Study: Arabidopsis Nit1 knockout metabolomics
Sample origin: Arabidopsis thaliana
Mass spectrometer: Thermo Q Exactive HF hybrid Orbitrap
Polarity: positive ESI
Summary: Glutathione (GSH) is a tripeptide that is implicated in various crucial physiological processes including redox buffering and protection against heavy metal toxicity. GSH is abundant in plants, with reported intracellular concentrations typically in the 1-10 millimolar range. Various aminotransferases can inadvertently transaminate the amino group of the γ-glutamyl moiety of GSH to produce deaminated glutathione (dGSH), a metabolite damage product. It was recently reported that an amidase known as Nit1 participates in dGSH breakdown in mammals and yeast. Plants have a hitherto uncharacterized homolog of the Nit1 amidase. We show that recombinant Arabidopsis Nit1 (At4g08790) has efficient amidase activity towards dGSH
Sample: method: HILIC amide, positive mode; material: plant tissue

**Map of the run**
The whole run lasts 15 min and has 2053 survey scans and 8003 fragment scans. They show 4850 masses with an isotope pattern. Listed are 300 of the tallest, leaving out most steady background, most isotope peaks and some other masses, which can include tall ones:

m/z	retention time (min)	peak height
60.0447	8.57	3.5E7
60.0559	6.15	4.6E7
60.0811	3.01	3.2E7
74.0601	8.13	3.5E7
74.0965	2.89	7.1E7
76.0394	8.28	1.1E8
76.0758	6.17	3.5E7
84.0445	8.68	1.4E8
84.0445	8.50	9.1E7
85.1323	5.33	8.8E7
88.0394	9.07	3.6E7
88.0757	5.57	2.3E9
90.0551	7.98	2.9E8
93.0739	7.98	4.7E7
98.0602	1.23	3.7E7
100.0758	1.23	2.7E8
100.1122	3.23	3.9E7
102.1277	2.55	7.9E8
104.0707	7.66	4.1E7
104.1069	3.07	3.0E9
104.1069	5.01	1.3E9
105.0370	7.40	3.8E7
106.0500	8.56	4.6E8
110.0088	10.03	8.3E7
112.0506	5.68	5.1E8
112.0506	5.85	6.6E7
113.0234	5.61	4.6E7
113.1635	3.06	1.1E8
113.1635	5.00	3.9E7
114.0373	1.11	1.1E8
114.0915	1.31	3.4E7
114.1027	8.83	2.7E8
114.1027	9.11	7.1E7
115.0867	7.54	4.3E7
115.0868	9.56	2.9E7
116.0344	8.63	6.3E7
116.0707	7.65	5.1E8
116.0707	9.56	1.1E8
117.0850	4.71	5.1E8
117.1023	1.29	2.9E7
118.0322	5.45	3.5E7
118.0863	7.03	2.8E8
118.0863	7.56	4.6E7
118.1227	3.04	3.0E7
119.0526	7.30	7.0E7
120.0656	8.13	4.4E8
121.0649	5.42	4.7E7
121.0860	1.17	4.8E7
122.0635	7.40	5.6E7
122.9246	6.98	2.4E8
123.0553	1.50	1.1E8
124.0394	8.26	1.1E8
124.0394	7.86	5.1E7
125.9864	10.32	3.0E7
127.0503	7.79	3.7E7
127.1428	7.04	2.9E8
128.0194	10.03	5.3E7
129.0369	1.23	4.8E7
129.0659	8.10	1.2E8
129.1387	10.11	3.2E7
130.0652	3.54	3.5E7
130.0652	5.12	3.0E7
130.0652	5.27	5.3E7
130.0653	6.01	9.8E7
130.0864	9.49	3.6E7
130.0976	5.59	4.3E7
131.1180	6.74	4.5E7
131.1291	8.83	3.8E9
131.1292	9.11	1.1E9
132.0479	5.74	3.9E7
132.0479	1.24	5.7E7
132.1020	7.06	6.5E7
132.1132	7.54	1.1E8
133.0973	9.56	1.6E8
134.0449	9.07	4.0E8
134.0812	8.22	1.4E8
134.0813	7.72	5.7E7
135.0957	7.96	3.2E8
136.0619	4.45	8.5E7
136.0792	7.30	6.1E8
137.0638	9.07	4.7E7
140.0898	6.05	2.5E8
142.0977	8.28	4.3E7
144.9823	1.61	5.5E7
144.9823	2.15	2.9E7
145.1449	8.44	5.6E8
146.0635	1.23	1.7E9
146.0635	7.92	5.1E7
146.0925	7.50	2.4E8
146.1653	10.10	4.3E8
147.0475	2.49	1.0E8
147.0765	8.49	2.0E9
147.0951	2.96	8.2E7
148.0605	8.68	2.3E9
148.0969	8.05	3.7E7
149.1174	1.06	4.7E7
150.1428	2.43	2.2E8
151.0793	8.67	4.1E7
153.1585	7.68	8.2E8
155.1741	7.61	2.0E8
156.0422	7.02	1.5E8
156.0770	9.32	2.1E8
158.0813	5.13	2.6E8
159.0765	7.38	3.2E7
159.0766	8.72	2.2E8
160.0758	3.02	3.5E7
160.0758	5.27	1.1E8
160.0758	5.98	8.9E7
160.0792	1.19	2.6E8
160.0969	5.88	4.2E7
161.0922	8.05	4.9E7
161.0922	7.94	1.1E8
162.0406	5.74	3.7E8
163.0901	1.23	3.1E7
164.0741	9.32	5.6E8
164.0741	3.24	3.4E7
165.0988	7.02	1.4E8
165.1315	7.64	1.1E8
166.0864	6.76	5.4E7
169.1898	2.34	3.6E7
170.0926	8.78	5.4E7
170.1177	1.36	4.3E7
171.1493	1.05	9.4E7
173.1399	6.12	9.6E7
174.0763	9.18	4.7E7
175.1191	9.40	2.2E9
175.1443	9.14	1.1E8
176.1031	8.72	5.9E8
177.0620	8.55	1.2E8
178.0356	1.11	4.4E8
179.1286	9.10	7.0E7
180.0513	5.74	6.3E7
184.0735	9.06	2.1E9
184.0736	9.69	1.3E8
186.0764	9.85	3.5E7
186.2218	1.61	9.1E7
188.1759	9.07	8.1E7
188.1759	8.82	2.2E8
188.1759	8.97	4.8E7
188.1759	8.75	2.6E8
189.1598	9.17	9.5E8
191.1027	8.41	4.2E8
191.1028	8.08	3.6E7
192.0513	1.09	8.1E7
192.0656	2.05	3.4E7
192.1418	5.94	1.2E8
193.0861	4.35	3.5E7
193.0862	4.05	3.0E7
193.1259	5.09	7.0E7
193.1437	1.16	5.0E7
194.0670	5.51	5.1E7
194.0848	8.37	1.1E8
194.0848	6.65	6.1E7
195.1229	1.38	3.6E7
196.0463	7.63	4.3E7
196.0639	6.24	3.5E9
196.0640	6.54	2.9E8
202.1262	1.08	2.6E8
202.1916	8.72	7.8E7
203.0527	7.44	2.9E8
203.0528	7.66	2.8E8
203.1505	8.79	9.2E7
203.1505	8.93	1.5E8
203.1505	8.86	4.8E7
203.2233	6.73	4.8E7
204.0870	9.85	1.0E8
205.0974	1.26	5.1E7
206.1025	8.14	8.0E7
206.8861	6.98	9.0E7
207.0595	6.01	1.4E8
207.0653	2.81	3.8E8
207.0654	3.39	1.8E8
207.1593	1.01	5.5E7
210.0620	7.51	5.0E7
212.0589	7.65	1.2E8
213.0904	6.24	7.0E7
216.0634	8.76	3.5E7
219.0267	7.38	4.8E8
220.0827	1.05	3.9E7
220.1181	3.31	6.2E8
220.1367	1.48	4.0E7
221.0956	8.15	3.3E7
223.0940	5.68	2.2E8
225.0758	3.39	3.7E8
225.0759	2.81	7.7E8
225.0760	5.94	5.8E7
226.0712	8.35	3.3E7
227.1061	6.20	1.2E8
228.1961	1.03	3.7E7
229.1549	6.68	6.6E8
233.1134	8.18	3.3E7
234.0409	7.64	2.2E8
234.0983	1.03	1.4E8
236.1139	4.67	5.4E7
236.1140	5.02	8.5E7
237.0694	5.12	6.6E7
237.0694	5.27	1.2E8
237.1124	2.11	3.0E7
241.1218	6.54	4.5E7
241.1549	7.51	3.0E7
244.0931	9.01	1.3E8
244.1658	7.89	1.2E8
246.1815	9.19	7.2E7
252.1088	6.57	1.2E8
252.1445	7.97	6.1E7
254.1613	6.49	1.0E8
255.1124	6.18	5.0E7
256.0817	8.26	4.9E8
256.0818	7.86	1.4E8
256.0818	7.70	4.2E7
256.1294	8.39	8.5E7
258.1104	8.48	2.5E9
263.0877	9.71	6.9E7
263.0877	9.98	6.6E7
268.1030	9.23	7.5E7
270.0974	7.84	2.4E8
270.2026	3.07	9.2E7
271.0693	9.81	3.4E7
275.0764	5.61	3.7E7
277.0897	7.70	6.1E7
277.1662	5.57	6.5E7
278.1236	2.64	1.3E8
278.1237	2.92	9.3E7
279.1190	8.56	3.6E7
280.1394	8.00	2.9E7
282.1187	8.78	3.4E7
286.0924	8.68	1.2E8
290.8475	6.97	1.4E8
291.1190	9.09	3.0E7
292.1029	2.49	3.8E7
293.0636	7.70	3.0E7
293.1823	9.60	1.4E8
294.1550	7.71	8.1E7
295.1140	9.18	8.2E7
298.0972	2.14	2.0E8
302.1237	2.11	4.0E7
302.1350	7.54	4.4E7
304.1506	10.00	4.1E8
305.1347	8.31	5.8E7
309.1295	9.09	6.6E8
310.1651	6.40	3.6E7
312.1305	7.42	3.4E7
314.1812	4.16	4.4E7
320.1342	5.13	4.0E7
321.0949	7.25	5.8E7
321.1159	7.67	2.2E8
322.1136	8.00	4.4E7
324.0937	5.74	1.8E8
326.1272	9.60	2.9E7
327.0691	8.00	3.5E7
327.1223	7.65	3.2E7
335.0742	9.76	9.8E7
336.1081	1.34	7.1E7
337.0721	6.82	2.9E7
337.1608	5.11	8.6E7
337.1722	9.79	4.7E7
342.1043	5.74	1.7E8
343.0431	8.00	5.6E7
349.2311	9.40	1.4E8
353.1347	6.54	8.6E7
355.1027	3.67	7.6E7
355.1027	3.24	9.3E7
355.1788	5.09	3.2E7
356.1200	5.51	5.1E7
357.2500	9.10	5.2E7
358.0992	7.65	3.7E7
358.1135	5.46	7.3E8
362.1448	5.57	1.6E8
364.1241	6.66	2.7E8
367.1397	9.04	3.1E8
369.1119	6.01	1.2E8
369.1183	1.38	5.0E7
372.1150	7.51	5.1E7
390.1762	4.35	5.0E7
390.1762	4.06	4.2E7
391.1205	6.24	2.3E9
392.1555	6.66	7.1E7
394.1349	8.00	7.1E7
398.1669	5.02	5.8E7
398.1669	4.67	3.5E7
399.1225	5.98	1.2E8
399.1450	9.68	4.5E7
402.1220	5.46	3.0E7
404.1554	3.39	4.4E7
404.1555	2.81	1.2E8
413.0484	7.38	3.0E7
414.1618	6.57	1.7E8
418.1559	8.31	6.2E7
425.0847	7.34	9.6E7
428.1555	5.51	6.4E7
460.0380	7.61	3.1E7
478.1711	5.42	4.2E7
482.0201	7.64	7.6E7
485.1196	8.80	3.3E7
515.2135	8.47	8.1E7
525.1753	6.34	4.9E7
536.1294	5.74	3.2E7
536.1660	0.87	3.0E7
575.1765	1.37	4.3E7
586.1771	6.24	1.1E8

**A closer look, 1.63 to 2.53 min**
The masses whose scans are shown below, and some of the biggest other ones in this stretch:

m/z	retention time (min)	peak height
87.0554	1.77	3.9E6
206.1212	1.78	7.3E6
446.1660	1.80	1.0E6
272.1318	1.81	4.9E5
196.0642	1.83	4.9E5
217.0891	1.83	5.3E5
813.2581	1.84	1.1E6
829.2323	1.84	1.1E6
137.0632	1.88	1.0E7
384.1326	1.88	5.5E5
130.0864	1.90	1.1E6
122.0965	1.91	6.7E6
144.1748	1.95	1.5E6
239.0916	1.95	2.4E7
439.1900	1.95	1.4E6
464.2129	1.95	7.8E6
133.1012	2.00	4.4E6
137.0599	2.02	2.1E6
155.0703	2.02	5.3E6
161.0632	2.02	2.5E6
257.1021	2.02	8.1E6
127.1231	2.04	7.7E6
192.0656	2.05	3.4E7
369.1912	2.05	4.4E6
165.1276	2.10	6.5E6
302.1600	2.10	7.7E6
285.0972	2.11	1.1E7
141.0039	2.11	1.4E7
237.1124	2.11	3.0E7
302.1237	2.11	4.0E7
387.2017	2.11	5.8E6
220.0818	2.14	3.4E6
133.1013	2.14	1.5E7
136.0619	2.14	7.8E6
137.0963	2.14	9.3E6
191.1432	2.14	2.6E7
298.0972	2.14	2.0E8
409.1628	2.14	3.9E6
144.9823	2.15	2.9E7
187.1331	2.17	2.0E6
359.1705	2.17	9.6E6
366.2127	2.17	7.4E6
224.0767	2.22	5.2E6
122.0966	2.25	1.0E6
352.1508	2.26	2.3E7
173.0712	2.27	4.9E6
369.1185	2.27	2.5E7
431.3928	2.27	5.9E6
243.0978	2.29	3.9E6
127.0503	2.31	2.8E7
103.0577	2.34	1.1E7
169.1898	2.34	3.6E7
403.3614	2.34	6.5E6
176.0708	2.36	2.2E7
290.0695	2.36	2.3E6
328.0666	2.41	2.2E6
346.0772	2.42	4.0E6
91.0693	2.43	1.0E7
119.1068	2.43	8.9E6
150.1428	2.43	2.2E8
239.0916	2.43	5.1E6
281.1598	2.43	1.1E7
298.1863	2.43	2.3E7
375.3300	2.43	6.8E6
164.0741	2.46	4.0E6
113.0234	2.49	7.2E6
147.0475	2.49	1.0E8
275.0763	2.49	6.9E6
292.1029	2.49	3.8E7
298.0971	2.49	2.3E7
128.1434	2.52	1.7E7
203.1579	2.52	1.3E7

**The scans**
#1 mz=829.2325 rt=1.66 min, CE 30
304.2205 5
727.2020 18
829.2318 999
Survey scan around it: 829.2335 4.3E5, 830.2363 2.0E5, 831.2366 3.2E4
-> Likely formula C38H46O18 ([M+K]+, ion C38H46KO18+). This ion alone may not settle the call.
Fragment ions:
  727.2020: C34H40KO15+
  829.2318: C38H46KO18+ precursor

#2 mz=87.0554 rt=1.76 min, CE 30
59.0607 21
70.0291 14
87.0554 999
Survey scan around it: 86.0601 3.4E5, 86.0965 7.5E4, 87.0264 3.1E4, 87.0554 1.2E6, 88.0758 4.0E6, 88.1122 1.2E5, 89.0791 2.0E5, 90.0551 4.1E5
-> Likely formula C3H6N2O ([M+H]+, ion C3H7N2O+). A better scan would help confirm this.
Fragment ions:
  59.0607: C2H7N2+ (loss of CO)
  70.0291: C3H4NO+ (loss of NH3)
  87.0554: C3H7N2O+ precursor

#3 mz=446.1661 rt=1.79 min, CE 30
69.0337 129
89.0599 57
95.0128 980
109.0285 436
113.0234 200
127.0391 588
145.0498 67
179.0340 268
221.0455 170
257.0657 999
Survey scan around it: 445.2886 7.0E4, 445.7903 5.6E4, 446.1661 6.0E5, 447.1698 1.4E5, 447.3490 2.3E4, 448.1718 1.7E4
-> Likely formula C19H24O11 ([M+NH4]+, ion C19H28NO11+).
Fragment ions:
  69.0337: C4H5O+
  89.0599: C4H9O2+
  95.0128: C5H3O2+
  109.0285: C6H5O2+
  113.0234: C5H5O3+
  127.0391: C6H7O3+
  145.0498: C6H9O4+
  179.0340: C9H7O4+
  221.0455: C11H9O5+
  257.0657: C11H13O7+

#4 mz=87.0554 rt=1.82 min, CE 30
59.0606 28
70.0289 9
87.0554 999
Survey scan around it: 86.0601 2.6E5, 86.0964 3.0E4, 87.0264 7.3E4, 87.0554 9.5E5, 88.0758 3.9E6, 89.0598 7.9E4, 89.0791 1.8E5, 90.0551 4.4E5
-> Likely formula C3H6N2O ([M+H]+, ion C3H7N2O+). A better scan would help confirm this.
Fragment ions:
  59.0606: C2H7N2+ (loss of CO)
  70.0289: C3H4NO+ (loss of NH3)
  87.0554: C3H7N2O+ precursor
Structure candidates for C3H6N2O [M+H]+, most likely first:
  2-Imidazolidinone, O=C1NCCN1 14%
  N-(1-aminoethenyl)formamide, C=C(N)NC=O 9%
  3-oxopropanimidamide, N=C(N)CC=O 7%
  2-oxopropanimidamide, CC(=O)C(=N)N 7%
  3-aminoazetidin-2-one, NC1CNC1=O 4%
  something else 59%

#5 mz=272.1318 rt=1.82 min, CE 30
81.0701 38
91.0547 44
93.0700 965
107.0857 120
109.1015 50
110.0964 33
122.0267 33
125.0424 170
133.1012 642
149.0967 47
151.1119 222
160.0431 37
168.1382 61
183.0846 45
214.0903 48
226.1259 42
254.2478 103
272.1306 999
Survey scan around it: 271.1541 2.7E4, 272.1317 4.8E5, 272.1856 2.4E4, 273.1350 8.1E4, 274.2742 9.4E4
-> Ion formula probably C13H22NO3S+.
Fragment ions:
  91.0547: C7H7+
  93.0700: C7H9+
  107.0857: C8H11+
  109.1015: C8H13+
  125.0424: C7H9S+
  133.1012: C10H13+
  149.0967: C10H13O+
  151.1119: C10H15O+
  168.1382: C10H18NO+
  183.0846: C10H15OS+ (loss of C3H7NO2)
  214.0903: C10H16NO2S+ (loss of C3H6O)
  226.1259: C12H20NOS+ (loss of CH2O2)
  272.1306: C13H22NO3S+ precursor

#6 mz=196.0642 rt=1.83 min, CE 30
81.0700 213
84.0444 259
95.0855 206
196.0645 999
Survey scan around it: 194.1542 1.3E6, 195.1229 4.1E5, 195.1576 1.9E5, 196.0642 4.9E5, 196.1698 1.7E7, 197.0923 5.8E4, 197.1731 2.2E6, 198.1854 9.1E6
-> [M+H]+ of C6H13NO4S, probably MES, O=S(=O)(O)CCN1CCOCC1. A better scan would help confirm this. The spectrum may be mixed.
Fragment ions:
  81.0700: C6H9+
  84.0444: C4H6NO+
  196.0645: C6H14NO4S+ precursor
Structure candidates for C6H13NO4S [M+H]+, most likely first:
  MES, O=S(=O)(O)CCN1CCOCC1 88%
  something else 12%

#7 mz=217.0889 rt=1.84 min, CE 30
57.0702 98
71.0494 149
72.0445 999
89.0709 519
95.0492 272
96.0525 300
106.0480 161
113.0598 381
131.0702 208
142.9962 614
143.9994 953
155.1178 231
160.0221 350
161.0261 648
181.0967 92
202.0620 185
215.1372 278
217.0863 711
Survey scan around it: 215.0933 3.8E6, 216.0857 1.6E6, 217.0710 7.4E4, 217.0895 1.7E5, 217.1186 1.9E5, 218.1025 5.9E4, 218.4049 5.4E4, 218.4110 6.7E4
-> Reads as magnesium adduct ion (MgC4H16N3O4Na+). The spectrum may be mixed.

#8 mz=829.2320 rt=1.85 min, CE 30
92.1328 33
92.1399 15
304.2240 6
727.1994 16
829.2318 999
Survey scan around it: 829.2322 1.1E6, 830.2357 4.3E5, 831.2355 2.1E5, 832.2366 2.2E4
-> Composition C38H46KO18+; not identified further. This ion alone may not settle the call.

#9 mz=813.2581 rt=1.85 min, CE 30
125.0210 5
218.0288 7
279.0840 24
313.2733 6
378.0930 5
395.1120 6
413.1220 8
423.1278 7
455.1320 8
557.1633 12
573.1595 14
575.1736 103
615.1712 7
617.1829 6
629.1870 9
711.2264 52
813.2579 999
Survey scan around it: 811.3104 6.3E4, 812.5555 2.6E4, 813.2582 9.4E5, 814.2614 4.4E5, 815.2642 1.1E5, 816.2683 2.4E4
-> Comes out with scan 1, and the two masses fit one molecule, C38H46O18, as [M+K]+ there and [M+Na]+ here. The ion is then C38H46NaO18+.
Fragment ions:
  125.0210: C4H6NaO3+
  279.0840: C12H16NaO6+
  313.2733: C19H37O3+
  395.1120: C22H19O7+
  413.1220: C20H22NaO8+
  455.1320: C22H24NaO9+
  557.1633: C26H30NaO12+
  575.1736: C26H32NaO13+
  615.1712: C30H31O14+
  617.1829: C28H34NaO14+
  629.1870: C31H33O14+
  711.2264: C34H40NaO15+
  813.2579: C38H46NaO18+ precursor

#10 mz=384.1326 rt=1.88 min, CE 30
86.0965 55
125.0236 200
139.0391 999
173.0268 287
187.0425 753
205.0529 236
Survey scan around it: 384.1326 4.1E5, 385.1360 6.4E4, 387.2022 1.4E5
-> Likely formula C14H22O9S ([M+NH4]+, ion C14H26NO9S+).
Fragment ions:
  125.0236: C6H5O3+
  139.0391: C7H7O3+
  173.0268: C7H9O3S+
  187.0425: C8H11O3S+
  205.0529: C8H13O4S+

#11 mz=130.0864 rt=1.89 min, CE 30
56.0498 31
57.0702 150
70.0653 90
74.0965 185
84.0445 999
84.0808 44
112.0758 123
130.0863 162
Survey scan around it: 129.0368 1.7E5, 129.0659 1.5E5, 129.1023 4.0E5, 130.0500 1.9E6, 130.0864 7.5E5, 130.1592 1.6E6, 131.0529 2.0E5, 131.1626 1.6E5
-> Likely formula C6H11NO2 ([M+H]+, ion C6H12NO2+). The spectrum may be mixed.
Fragment ions:
  57.0702: C4H9+ (loss of C2H3NO2)
  70.0653: C4H8N+ (loss of C2H4O2)
  74.0965: C4H12N+ (loss of C2O2)
  84.0445: C4H6NO+ (loss of C2H6O)
  84.0808: C5H10N+ (loss of CH2O2)
  112.0758: C6H10NO+ (loss of H2O)
  130.0863: C6H12NO2+ precursor

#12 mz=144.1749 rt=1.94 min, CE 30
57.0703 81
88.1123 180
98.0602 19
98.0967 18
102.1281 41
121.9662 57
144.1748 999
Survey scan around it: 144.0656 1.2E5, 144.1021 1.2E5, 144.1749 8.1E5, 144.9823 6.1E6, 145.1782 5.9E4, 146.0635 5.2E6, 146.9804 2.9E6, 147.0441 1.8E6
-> Likely formula C9H21N ([M+H]+, ion C9H22N+). Likely class: Organonitrogen compounds.
Fragment ions:
  57.0703: C4H9+ (loss of C5H13N)
  88.1123: C5H14N+ (loss of C4H8)
  102.1281: C6H16N+ (loss of C3H6)
  144.1748: C9H22N+ precursor

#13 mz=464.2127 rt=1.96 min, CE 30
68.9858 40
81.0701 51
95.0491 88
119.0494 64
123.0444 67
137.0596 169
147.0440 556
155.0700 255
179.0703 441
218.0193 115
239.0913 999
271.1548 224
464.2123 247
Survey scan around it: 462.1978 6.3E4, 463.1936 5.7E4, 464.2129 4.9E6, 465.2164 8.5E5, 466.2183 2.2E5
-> Ion formula probably C20H34NO11+.
Fragment ions:
  81.0701: C6H9+
  95.0491: C6H7O+
  119.0494: C8H7O+
  123.0444: C7H7O2+
  137.0596: C8H9O2+
  147.0440: C9H7O2+
  155.0700: C8H11O3+
  179.0703: C10H11O3+
  239.0913: C12H15O5+
  271.1548: C14H23O5+
  464.2123: C20H34NO11+ precursor

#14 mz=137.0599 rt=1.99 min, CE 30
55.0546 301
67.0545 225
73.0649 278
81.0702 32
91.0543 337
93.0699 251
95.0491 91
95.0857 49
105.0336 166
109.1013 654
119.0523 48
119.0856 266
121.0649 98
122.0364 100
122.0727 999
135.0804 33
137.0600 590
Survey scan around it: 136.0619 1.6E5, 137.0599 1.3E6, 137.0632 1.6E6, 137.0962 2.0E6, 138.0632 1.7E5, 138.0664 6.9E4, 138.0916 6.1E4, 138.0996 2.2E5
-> Likely formula C8H8O2 ([M+H]+, ion C8H9O2+). The spectrum may be mixed.

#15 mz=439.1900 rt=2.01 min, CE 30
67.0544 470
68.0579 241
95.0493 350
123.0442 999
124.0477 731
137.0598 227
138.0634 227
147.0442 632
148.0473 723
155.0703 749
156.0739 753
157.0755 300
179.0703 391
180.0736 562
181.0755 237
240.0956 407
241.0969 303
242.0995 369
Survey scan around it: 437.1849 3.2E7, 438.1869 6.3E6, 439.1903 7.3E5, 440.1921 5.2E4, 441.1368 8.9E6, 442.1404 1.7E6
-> Fragments with one fitting formula: 155.0703 C8H11O3+, 137.0598 C8H9O2+, 123.0442 C7H7O2+, 95.0493 C6H7O+, 67.0544 C5H7+.

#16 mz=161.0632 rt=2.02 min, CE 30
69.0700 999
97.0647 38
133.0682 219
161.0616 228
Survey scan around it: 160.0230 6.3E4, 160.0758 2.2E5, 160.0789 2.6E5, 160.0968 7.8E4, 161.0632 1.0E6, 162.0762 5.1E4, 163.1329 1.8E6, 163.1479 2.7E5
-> Ion formula probably C7H13O2S+.
Fragment ions:
  69.0700: C5H9+ (loss of C2H4O2S)
  133.0682: C6H13OS+ (loss of CO)
  161.0616: C7H13O2S+ precursor

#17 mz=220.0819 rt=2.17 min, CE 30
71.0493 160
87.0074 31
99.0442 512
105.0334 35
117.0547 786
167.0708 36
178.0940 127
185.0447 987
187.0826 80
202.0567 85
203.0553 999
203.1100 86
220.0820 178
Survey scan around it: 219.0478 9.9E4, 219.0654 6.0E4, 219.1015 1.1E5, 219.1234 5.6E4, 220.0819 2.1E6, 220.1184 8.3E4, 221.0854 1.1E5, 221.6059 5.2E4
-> Ion formula probably C8H14NO6+.
Fragment ions:
  71.0493: C4H7O+
  99.0442: C5H7O2+
  117.0547: C5H9O3+
  185.0447: C8H9O5+ (loss of H2O + NH3)
  203.0553: C8H11O6+ (loss of NH3)
  220.0820: C8H14NO6+ precursor

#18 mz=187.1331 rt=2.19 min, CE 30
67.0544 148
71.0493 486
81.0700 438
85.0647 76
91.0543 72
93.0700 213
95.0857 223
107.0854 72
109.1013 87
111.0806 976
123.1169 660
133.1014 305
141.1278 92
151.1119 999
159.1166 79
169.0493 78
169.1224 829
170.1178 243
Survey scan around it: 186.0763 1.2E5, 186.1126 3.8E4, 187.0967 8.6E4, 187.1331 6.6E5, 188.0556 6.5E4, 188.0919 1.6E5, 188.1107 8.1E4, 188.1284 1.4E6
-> Likely formula C10H18O3 ([M+H]+, ion C10H19O3+).
Fragment ions:
  67.0544: C5H7+
  71.0493: C4H7O+
  81.0700: C6H9+
  85.0647: C5H9O+
  91.0543: C7H7+
  93.0700: C7H9+
  95.0857: C7H11+ (loss of C3H8O3)
  107.0854: C8H11+
  109.1013: C8H13+ (loss of C2H6O3)
  111.0806: C7H11O+ (loss of C3H8O2)
  123.1169: C9H15+ (loss of CH2O2 + H2O)
  133.1014: C10H13+ (loss of 3 H2O)
  141.1278: C9H17O+ (loss of CH2O2)
  151.1119: C10H15O+ (loss of 2 H2O)
  169.1224: C10H17O2+ (loss of H2O)

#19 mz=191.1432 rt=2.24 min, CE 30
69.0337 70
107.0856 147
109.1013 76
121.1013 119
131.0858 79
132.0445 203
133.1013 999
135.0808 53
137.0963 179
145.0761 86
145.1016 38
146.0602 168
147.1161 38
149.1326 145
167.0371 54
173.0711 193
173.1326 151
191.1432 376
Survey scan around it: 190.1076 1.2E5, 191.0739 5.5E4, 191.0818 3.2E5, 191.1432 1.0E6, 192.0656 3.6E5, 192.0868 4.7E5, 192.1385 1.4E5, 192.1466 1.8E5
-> Composition C13H19O+; not identified further. May be an in-source fragment.
Fragment ions:
  69.0337: C4H5O+
  107.0856: C8H11+ (loss of C5H8O)
  109.1013: C8H13+ (loss of C5H6O)
  121.1013: C9H13+ (loss of C4H6O)
  131.0858: C10H11+ (loss of C3H8O)
  133.1013: C10H13+ (loss of C3H6O)
  135.0808: C9H11O+ (loss of C4H8)
  137.0963: C9H13O+ (loss of C4H6)
  149.1326: C11H17+ (loss of C2H2O)
  173.1326: C13H17+ (loss of H2O)
  191.1432: C13H19O+ precursor

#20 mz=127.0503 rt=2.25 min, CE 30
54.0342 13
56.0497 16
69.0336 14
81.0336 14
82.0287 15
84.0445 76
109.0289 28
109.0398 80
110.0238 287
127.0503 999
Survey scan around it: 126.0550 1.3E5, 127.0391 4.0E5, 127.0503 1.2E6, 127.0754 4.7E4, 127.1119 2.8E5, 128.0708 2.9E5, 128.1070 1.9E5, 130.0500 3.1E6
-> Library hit: Thymine; C5H6N2O2; [M+H]+; Cc1cnc(O)nc1O. Belongs to Organoheterocyclic compounds > Diazines.
Fragment ions:
  54.0342: C3H4N+ (loss of C2H3NO2)
  56.0497: C3H6N+ (loss of C2HNO2)
  82.0287: C4H4NO+ (loss of CH3NO)
  84.0445: C4H6NO+ (loss of HNCO)
  109.0398: C5H5N2O+ (loss of H2O)
  110.0238: C5H4NO2+ (loss of NH3)
  127.0503: C5H7N2O2+ precursor

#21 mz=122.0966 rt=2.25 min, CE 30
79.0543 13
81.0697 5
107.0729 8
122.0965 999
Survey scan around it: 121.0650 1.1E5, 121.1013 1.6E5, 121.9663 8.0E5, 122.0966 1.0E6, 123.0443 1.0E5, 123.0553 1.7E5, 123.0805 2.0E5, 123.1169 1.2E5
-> Composition C8H12N+; not identified further.
Fragment ions:
  79.0543: C6H7+ (loss of C2H5N)
  81.0697: C6H9+ (loss of C2H3N)
  107.0729: C7H9N+•
  122.0965: C8H12N+ precursor

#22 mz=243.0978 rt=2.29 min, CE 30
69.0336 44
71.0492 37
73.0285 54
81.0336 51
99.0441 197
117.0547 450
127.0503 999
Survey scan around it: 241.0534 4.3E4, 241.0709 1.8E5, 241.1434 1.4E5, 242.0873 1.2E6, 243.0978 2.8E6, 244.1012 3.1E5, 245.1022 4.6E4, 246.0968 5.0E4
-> C10H14N2O5, seen as [M+H]+. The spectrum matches Thymidine, Cc1cn(C2CC(O)C(CO)O2)c(=O)nc1O (MSI level 2). Compound class: Nucleosides, nucleotides, and analogues > Pyrimidine nucleosides.
Fragment ions:
  69.0336: C4H5O+
  71.0492: C4H7O+
  73.0285: C3H5O2+
  81.0336: C5H5O+
  99.0441: C5H7O2+
  117.0547: C5H9O3+
  127.0503: C5H7N2O2+

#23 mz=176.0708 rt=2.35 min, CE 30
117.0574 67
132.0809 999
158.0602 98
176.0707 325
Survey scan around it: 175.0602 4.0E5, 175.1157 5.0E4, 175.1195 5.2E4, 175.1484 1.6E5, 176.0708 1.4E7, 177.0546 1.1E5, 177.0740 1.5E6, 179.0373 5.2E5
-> Composition C10H10NO2+; not identified further. Likely class: Indoles and derivatives.
Fragment ions:
  132.0809: C9H10N+ (loss of CO2)
  158.0602: C10H8NO+ (loss of H2O)
  176.0707: C10H10NO2+ precursor

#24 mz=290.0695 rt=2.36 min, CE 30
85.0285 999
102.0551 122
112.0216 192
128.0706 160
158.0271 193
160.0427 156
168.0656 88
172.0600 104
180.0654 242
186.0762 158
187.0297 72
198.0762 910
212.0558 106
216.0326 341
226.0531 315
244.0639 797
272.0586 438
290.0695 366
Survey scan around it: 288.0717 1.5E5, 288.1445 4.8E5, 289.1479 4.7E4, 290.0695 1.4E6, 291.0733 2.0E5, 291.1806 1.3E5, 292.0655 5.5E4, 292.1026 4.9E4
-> Likely formula C11H15NO6S ([M+H]+, ion C11H16NO6S+). Likely class: Carboxylic acids and derivatives.
Fragment ions:
  85.0285: C4H5O2+
  102.0551: C4H8NO2+
  112.0216: C5H6NS+
  128.0706: C6H10NO2+
  158.0271: C6H8NO2S+
  160.0427: C6H10NO2S+
  168.0656: C8H10NO3+
  172.0600: C7H10NO4+
  180.0654: C9H10NO3+
  186.0762: C8H12NO4+
  198.0762: C9H12NO4+ (loss of C2H4O2S)
  212.0558: C9H10NO5+ (loss of C2H6OS)
  216.0326: C8H10NO4S+ (loss of C3H6O2)
  226.0531: C10H12NO3S+ (loss of CH2O2 + H2O)
  244.0639: C10H14NO4S+ (loss of CH2O2)
  272.0586: C11H14NO5S+ (loss of H2O)
  290.0695: C11H16NO6S+ precursor

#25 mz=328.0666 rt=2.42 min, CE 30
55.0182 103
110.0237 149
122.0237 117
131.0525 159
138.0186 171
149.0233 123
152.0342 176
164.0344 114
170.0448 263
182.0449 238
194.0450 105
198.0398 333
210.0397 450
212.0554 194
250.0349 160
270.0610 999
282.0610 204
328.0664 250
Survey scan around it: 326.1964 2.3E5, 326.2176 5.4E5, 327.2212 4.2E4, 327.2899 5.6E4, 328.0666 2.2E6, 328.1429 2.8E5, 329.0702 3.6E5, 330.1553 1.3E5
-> Composition C13H14NO9+; not identified further.
Fragment ions:
  55.0182: C3H3O+
  110.0237: C5H4NO2+
  122.0237: C6H4NO2+
  138.0186: C6H4NO3+
  149.0233: C8H5O3+
  152.0342: C7H6NO3+
  164.0344: C8H6NO3+
  170.0448: C7H8NO4+
  182.0449: C8H8NO4+
  194.0450: C9H8NO4+
  198.0398: C8H8NO5+
  210.0397: C9H8NO5+
  212.0554: C9H10NO5+
  250.0349: C11H8NO6+ (loss of C2H6O3)
  270.0610: C11H12NO7+ (loss of C2H2O2)
  282.0610: C12H12NO7+ (loss of CH2O2)
  328.0664: C13H14NO9+ precursor

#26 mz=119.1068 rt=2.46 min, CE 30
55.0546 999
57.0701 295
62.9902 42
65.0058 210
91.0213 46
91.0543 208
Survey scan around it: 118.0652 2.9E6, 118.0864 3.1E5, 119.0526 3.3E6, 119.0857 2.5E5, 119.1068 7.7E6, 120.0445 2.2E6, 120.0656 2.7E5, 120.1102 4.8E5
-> Likely formula C6H14O2 ([M+H]+, ion C6H15O2+). Likely class: Organooxygen compounds.
Fragment ions:
  55.0546: C4H7+
  57.0701: C4H9+ (loss of C2H6O2)
Structure candidates for C6H14O2 [M+H]+, most likely first:
  1,6-hexanediol, OCCCCCCO 35%
  4-Methyl-1,2-dihydroxypentane, CC(C)CC(O)CO 7%
  1,2-Hexanediol, CCCCC(O)CO 5%
  something else 53%

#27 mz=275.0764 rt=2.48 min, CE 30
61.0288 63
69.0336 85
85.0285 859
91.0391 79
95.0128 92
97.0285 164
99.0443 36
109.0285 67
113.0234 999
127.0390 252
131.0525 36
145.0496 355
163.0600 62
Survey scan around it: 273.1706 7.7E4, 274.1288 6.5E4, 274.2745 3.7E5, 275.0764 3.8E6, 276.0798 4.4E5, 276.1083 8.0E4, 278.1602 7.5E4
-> Likely formula C11H14O8 ([M+H]+, ion C11H15O8+). Likely class: Organooxygen compounds.
Fragment ions:
  61.0288: C2H5O2+
  69.0336: C4H5O+
  85.0285: C4H5O2+
  91.0391: C3H7O3+
  95.0128: C5H3O2+
  97.0285: C5H5O2+
  109.0285: C6H5O2+
  113.0234: C5H5O3+
  127.0390: C6H7O3+
  145.0496: C6H9O4+
  163.0600: C6H11O5+
Structure candidates for C11H14O8 [M+H]+, most likely first:
  Erigeroside, O=c1ccocc1OC1OC(CO)C(O)C(O)C1O 22%
  O=C(OC1OC(CO)C(O)C(O)C1O)c1ccco1 (in silico) 13%
  something else 65%

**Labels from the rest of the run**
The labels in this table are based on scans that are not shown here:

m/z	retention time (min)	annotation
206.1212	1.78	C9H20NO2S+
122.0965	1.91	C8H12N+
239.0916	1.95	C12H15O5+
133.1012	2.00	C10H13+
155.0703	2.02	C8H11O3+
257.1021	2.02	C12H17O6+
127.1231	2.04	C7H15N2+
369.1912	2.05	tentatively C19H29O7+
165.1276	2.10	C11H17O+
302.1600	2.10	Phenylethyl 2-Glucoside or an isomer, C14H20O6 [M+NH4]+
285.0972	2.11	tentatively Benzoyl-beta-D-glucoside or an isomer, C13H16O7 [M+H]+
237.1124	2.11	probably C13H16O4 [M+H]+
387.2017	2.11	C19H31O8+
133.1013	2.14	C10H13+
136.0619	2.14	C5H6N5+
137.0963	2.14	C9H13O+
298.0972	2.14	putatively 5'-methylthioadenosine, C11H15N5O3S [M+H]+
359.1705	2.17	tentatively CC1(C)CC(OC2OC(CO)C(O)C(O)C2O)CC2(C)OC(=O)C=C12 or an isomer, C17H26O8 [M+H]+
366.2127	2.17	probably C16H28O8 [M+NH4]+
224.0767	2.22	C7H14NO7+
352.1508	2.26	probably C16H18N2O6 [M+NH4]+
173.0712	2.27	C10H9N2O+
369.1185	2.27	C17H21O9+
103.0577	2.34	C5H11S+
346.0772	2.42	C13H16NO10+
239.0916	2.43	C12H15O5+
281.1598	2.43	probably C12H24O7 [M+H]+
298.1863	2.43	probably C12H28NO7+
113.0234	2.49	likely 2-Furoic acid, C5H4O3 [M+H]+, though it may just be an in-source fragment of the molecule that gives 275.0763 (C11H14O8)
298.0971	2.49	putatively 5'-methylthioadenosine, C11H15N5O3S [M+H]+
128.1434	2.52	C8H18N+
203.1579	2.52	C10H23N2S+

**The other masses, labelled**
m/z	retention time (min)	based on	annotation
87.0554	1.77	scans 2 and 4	probably C3H6N2O [M+H]+
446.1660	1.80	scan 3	probably C19H24O11 [M+NH4]+
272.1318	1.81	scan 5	tentatively C13H22NO3S+
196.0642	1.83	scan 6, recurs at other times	likely MES, C6H13NO4S [M+H]+ (the spectrum may be mixed), usually a lab contaminant (perhaps background, or a peak's tail)
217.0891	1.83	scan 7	probably a magnesium adduct ion
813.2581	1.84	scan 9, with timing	probably [M+Na]+ of the molecule that gives 829.2323 (C38H46O18)
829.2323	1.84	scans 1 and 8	probably C38H46O18 [M+K]+
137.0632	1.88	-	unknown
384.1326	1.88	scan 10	probably C14H22O9S [M+NH4]+
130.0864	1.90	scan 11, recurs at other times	probably C6H11NO2 [M+H]+ (the spectrum may be mixed) (perhaps background, or a peak's tail)
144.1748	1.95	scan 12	probably C9H21N [M+H]+
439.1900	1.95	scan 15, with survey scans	probably an isotope peak of 436.1816
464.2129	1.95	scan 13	tentatively C20H34NO11+
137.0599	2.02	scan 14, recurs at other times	probably C8H8O2 [M+H]+ (the spectrum may be mixed) (perhaps background, or a peak's tail)
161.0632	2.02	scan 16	tentatively C7H13O2S+
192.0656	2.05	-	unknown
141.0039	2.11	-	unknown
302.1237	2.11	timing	probably [M+NH4]+ of the molecule that gives 285.0972 (tentatively Benzoyl-beta-D-glucoside or an isomer)
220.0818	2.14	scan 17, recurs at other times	tentatively C8H14NO6+ (perhaps background, or a peak's tail)
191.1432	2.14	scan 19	C13H19O+
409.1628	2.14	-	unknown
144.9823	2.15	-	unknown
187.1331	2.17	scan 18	probably C10H18O3 [M+H]+
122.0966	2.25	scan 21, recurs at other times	C8H12N+ (perhaps background, or a peak's tail)
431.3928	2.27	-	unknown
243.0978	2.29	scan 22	putatively Thymidine, C10H14N2O5 [M+H]+
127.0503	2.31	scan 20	putatively Thymine, C5H6N2O2 [M+H]+
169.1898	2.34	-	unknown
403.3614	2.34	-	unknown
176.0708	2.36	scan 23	C10H10NO2+
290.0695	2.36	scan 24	probably C11H15NO6S [M+H]+
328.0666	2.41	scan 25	C13H14NO9+
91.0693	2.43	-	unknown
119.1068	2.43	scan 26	probably C6H14O2 [M+H]+
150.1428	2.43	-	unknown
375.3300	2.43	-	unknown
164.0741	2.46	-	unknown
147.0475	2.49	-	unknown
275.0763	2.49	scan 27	probably C11H14O8 [M+H]+
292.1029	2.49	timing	probably [M+NH4]+ of the molecule that gives 275.0763 (C11H14O8)

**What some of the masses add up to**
- At 1.84 min, 2 masses probably come from one molecule, C38H46O18: 829.2323 [M+K]+ and 813.2581 [M+Na]+.
- At 2.11 min, 2 masses probably come from one molecule, tentatively Benzoyl-beta-D-glucoside or an isomer (C13H16O7): 285.0972 [M+H]+ and 302.1237 [M+NH4]+.
- At 2.49 min, 2 masses probably come from one molecule, C11H14O8: 275.0763 [M+H]+ and 292.1029 [M+NH4]+.